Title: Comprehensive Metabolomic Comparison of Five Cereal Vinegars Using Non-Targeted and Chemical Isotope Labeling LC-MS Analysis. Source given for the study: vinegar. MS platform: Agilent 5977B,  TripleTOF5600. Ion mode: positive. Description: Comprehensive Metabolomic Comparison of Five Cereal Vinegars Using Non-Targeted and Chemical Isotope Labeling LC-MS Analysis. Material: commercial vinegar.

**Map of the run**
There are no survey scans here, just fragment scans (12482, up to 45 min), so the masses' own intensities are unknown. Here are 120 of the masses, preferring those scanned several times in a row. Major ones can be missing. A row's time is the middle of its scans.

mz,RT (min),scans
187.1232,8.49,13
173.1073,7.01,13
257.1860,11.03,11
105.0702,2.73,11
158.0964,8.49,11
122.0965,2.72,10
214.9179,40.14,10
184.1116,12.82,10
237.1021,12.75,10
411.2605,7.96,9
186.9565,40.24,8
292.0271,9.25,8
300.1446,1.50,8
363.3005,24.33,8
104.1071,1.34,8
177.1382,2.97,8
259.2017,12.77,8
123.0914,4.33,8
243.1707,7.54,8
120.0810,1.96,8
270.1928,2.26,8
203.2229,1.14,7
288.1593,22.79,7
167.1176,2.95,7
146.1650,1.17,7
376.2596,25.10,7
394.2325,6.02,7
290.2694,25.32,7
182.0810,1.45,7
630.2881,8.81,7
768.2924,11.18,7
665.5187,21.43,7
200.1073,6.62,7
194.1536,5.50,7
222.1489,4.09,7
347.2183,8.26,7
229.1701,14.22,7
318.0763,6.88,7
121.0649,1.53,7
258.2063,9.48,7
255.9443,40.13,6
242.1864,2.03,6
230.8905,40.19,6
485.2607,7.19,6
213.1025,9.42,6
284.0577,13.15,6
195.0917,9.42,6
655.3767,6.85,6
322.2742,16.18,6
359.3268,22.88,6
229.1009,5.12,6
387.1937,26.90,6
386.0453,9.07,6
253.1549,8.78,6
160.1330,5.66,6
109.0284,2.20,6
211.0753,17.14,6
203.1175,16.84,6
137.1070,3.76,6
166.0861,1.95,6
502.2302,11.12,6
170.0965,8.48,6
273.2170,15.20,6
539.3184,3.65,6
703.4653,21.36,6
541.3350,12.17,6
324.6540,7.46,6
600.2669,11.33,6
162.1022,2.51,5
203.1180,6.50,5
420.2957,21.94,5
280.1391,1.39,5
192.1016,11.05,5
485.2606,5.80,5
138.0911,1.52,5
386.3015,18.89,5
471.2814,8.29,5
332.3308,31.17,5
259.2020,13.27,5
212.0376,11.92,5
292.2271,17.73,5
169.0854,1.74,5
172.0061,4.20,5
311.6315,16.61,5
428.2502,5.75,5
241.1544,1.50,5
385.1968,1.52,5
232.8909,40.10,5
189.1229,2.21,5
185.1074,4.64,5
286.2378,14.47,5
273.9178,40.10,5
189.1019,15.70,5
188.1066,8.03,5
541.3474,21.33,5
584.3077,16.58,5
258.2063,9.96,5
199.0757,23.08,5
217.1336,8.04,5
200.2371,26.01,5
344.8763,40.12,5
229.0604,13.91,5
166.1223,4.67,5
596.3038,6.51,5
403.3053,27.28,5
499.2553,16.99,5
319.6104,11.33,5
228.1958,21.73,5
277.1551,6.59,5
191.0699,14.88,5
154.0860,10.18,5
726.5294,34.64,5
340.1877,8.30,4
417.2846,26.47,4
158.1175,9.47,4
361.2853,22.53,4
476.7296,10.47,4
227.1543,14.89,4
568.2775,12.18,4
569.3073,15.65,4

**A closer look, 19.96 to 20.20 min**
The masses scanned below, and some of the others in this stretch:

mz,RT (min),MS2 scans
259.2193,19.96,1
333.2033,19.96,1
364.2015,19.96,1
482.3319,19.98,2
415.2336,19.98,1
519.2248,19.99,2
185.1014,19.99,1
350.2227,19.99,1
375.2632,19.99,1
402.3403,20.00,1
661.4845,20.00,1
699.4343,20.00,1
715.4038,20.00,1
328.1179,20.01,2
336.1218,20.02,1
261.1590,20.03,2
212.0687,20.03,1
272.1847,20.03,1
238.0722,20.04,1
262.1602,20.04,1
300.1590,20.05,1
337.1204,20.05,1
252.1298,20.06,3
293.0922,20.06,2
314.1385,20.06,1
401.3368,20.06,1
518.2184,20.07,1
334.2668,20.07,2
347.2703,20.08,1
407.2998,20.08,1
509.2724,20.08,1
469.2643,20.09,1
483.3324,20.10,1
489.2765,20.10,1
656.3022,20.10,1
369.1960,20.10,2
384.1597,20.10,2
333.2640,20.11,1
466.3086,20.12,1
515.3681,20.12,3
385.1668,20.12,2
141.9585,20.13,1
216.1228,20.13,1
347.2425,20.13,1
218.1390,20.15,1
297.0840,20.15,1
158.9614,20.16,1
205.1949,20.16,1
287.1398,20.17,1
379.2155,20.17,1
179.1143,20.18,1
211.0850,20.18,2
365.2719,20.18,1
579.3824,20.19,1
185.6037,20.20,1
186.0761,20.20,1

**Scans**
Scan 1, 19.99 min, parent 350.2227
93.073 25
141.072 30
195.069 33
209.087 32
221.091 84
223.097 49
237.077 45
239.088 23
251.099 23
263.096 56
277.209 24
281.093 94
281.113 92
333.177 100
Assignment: Not annotated.

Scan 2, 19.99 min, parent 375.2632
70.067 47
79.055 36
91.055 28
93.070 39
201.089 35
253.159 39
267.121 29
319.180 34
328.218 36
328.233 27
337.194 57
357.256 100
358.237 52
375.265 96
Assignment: Best ion formula, uncertain: C22H35N2O3+.

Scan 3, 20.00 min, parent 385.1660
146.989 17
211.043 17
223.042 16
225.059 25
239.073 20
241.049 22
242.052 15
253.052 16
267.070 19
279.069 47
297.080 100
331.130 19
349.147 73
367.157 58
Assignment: Neutral losses: H2O to 367.157, 2 H2O to 349.147.

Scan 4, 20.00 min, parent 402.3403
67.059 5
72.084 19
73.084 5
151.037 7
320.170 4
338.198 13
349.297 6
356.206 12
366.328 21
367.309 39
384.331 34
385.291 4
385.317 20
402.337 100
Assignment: Best ion formula, uncertain: C22H45N2O4+. The selected precursor is its M+1 isotope peak.

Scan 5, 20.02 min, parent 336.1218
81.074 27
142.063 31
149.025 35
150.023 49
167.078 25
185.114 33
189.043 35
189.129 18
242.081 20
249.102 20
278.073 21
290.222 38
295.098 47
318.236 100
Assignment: Best ion formula, uncertain: C18H19NNaO4+. This ion alone may not settle the call.

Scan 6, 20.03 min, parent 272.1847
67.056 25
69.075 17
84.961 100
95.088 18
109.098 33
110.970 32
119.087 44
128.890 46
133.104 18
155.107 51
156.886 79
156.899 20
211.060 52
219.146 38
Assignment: Best ion formula, uncertain: C14H26NO4+. This spectrum alone may not be enough to confirm it. Much of the strong signal is not assigned to this ion.

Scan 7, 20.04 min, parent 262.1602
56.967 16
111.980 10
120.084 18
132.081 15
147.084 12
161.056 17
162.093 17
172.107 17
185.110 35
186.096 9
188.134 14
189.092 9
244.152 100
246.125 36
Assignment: Neutral losses: H2O to 244.152. Fragments with one fitting formula: 132.081 C9H10N+.

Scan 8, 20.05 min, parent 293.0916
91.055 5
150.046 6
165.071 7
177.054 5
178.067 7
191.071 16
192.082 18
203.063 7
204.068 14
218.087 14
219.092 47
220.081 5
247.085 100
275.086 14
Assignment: Ion C17H13N2O3+, likely [M+H]+ of C17H12N2O3; structure open.

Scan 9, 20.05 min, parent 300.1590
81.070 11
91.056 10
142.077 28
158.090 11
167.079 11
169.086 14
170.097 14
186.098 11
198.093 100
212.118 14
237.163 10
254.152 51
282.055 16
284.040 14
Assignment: Ion C18H22NO3+, likely [M+H]+ of C18H21NO3; structure open.
Peak assignments: 81.070: C6H9+; 142.077: C11H10+•; 169.086: C9H13O3+; 170.097: C12H12N+; 198.093: C13H12NO+

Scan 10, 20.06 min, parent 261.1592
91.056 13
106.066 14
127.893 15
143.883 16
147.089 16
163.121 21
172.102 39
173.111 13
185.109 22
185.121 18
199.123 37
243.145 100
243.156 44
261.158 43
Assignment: Ion C15H21N2O2+, likely [M+H]+ of C15H20N2O2; structure open.

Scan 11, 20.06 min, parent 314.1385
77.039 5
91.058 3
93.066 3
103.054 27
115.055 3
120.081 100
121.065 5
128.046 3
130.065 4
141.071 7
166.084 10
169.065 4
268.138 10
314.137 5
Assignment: Ion C18H20NO4+, likely [M+H]+ of C18H19NO4; structure open. Likely class: Carboxylic acids and derivatives.
Peak assignments: 77.039: C6H5+; 103.054: C8H7+; 120.081: C8H10N+; 121.065: C8H9O+; 141.071: C11H9+; 314.137: C18H20NO4+ (precursor)
Structure candidates for C18H19NO4 [M+H]+, most likely first: O=C(NC(Cc1ccccc1)C(=O)O)C(O)Cc1ccccc1 (in silico), p=0.14; O=C(O)C(Cc1ccccc1)NC1OC(=O)C2C3C=CC(C3)C12, p=0.05; something else, p=0.81

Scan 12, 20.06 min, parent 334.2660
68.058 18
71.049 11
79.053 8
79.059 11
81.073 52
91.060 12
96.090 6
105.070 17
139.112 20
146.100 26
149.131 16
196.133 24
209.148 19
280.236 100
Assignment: Neutral losses: 3 H2O to 280.236. Fragments with one fitting formula: 105.070 C8H9+.

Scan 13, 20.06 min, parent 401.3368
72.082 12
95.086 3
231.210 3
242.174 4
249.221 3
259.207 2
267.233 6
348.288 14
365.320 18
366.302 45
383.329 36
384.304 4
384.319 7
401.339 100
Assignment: Ion C22H45N2O4+, likely [M+H]+ of C22H44N2O4; structure open. Likely class: Fatty Acyls.
Peak assignments: 95.086: C7H11+; 242.174: C13H24NO3+; 267.233: C17H31O2+; 365.320: C22H41N2O2+ (2 H2O lost); 366.302: C22H40NO3+ (H2O + NH3 lost); 383.329: C22H43N2O3+ (H2O lost); 401.339: C22H45N2O4+ (precursor)

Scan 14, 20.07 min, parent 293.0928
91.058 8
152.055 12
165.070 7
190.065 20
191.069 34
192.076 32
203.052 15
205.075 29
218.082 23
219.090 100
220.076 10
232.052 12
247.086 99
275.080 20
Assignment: Ion formula C17H13N2O3+; adduct and structure open. This scan alone may not settle the call.

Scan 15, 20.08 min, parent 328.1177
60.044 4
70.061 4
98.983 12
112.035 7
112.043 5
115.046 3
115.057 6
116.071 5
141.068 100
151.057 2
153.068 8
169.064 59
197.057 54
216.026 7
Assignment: Best ion formula, uncertain: C18H18NO5+. Much of the strong signal is not assigned to this ion.

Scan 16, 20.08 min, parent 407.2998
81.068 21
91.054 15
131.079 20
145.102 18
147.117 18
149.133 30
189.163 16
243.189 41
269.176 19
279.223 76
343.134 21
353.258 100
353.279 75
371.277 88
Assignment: Fragments with one fitting formula: 149.133 C11H17+, 147.117 C11H15+, 145.102 C11H13+.

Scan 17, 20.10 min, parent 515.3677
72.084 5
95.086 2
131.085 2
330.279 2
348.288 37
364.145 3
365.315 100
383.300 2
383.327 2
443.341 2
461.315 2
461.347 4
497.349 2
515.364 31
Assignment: Tentative formulas, best first: C27H51N2O7+, score 0.11.

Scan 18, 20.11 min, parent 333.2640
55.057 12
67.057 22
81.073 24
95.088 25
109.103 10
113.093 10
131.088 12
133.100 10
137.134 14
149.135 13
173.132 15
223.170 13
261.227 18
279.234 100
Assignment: Neutral losses: 3 H2O to 279.234. Fragments with one fitting formula: 137.134 C10H17+.

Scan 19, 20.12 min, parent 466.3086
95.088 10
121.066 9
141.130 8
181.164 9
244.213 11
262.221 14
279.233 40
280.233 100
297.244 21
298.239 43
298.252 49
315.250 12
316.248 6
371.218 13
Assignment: Best ion formula, uncertain: C23H45O9+. The selected precursor is its M+1 isotope peak.

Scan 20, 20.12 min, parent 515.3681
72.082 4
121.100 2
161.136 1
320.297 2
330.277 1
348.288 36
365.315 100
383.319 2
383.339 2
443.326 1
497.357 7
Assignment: Tentative formulas, best first: C27H51N2O7+, score 0.61. If right, neutral C27H50N2O7, [M+H]+. If C27H51N2O7+: assigned product ions: 497.357 C27H49N2O6+, 365.315 C22H41N2O2+, 72.082 C4H10N+.

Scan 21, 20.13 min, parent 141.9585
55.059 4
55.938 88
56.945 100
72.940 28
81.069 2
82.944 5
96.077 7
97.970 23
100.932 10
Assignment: Reads as inorganic or metal-containing ion.

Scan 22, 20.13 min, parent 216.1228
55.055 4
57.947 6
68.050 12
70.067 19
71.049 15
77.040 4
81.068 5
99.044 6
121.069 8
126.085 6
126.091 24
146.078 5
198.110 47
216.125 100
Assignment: Best ion formula, uncertain: C10H18NO4+. This scan alone may not settle the call.

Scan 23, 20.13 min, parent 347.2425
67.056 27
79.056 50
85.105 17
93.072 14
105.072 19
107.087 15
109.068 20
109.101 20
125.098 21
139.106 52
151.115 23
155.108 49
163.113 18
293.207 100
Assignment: Best ion formula, uncertain: C18H35O6+. This ion alone may not settle the call.

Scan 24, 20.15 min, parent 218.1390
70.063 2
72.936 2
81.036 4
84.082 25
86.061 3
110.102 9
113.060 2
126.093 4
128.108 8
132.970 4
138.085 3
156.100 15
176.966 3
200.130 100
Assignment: Best ion formula, uncertain: C10H20NO4+. This spectrum alone may not be enough to confirm it.
Peak assignments: 128.108: C7H14NO+ (C3H6O3 lost); 200.130: C10H18NO3+ (H2O lost)

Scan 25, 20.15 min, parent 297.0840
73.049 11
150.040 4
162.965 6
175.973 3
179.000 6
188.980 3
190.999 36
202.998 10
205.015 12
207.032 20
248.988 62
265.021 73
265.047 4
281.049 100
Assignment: Reads as siloxane background ion.

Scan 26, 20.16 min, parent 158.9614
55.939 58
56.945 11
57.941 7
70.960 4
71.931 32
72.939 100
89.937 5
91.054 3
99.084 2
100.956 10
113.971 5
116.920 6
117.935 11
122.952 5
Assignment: Reads as salt cluster ion.

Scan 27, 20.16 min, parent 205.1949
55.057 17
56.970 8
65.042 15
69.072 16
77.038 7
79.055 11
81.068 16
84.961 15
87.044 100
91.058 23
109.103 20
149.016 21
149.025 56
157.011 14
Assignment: Ion formula C15H25+; adduct and structure open. This scan alone may not settle the call. Much of the strong signal is not assigned to this ion.

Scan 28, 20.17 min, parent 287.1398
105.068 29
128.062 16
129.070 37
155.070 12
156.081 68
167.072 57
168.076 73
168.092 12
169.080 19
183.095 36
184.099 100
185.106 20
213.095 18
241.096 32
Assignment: Fragments with one fitting formula: 156.081 C11H10N+, 129.070 C10H9+.

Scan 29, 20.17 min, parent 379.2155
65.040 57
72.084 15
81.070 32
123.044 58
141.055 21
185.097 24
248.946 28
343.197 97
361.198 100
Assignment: Neutral losses: 2 H2O to 343.197. Fragments with one fitting formula: 81.070 C6H9+.

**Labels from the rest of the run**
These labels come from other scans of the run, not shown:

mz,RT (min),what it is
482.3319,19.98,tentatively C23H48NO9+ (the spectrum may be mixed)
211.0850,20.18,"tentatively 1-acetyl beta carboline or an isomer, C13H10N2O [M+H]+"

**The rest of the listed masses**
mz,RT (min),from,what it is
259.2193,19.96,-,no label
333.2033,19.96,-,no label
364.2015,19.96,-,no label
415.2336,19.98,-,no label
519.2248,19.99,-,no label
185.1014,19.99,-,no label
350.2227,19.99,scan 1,no label
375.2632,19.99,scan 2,tentatively C22H35N2O3+
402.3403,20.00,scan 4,perhaps an isotope peak of C22H45N2O4+
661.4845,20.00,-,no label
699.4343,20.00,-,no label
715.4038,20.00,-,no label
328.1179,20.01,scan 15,tentatively C18H18NO5+ (the spectrum may be mixed)
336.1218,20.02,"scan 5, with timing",probably [M+Na]+ of the molecule that gives 314.1385 (C18H19NO4)
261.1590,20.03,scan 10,probably C15H20N2O2 [M+H]+
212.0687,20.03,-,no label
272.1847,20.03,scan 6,tentatively C14H26NO4+ (the spectrum may be mixed)
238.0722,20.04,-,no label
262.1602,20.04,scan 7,no label
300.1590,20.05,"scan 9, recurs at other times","probably C18H21NO3 [M+H]+ (perhaps background, or a peak's tail)"
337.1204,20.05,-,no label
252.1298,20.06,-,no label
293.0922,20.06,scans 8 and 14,probably C17H12N2O3 [M+H]+
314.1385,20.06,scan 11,probably C18H19NO4 [M+H]+
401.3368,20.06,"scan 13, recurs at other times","probably C22H44N2O4 [M+H]+ (perhaps background, or a peak's tail)"
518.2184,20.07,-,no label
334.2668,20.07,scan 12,no label
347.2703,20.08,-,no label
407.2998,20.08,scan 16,no label
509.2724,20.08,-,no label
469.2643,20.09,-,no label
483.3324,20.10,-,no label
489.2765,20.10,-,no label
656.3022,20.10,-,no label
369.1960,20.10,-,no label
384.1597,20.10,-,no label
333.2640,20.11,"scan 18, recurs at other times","no label (perhaps background, or a peak's tail)"
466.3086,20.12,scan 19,perhaps an isotope peak of C23H45O9+
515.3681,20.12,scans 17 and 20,no label
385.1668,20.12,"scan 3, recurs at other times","no label (perhaps background, or a peak's tail)"
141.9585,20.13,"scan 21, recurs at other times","probably an inorganic or metal-containing ion (perhaps background, or a peak's tail)"
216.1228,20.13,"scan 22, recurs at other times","tentatively C10H18NO4+ (perhaps background, or a peak's tail)"
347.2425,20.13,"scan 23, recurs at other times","tentatively C18H35O6+ (perhaps background, or a peak's tail)"
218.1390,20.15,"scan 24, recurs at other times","tentatively C10H20NO4+ (perhaps background, or a peak's tail)"
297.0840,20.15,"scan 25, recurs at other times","probably a siloxane background ion (perhaps background, or a peak's tail)"
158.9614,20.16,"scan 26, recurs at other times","probably a salt cluster ion (perhaps background, or a peak's tail)"
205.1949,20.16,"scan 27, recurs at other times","probably C15H25+ (the spectrum may be mixed) (perhaps background, or a peak's tail)"
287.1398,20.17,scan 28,no label
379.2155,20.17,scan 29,no label
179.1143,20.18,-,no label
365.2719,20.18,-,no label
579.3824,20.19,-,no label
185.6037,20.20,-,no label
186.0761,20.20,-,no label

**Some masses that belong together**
- At 20.06 min, 2 masses probably come from one molecule, C18H19NO4: 314.1385 [M+H]+ and 336.1218 [M+Na]+.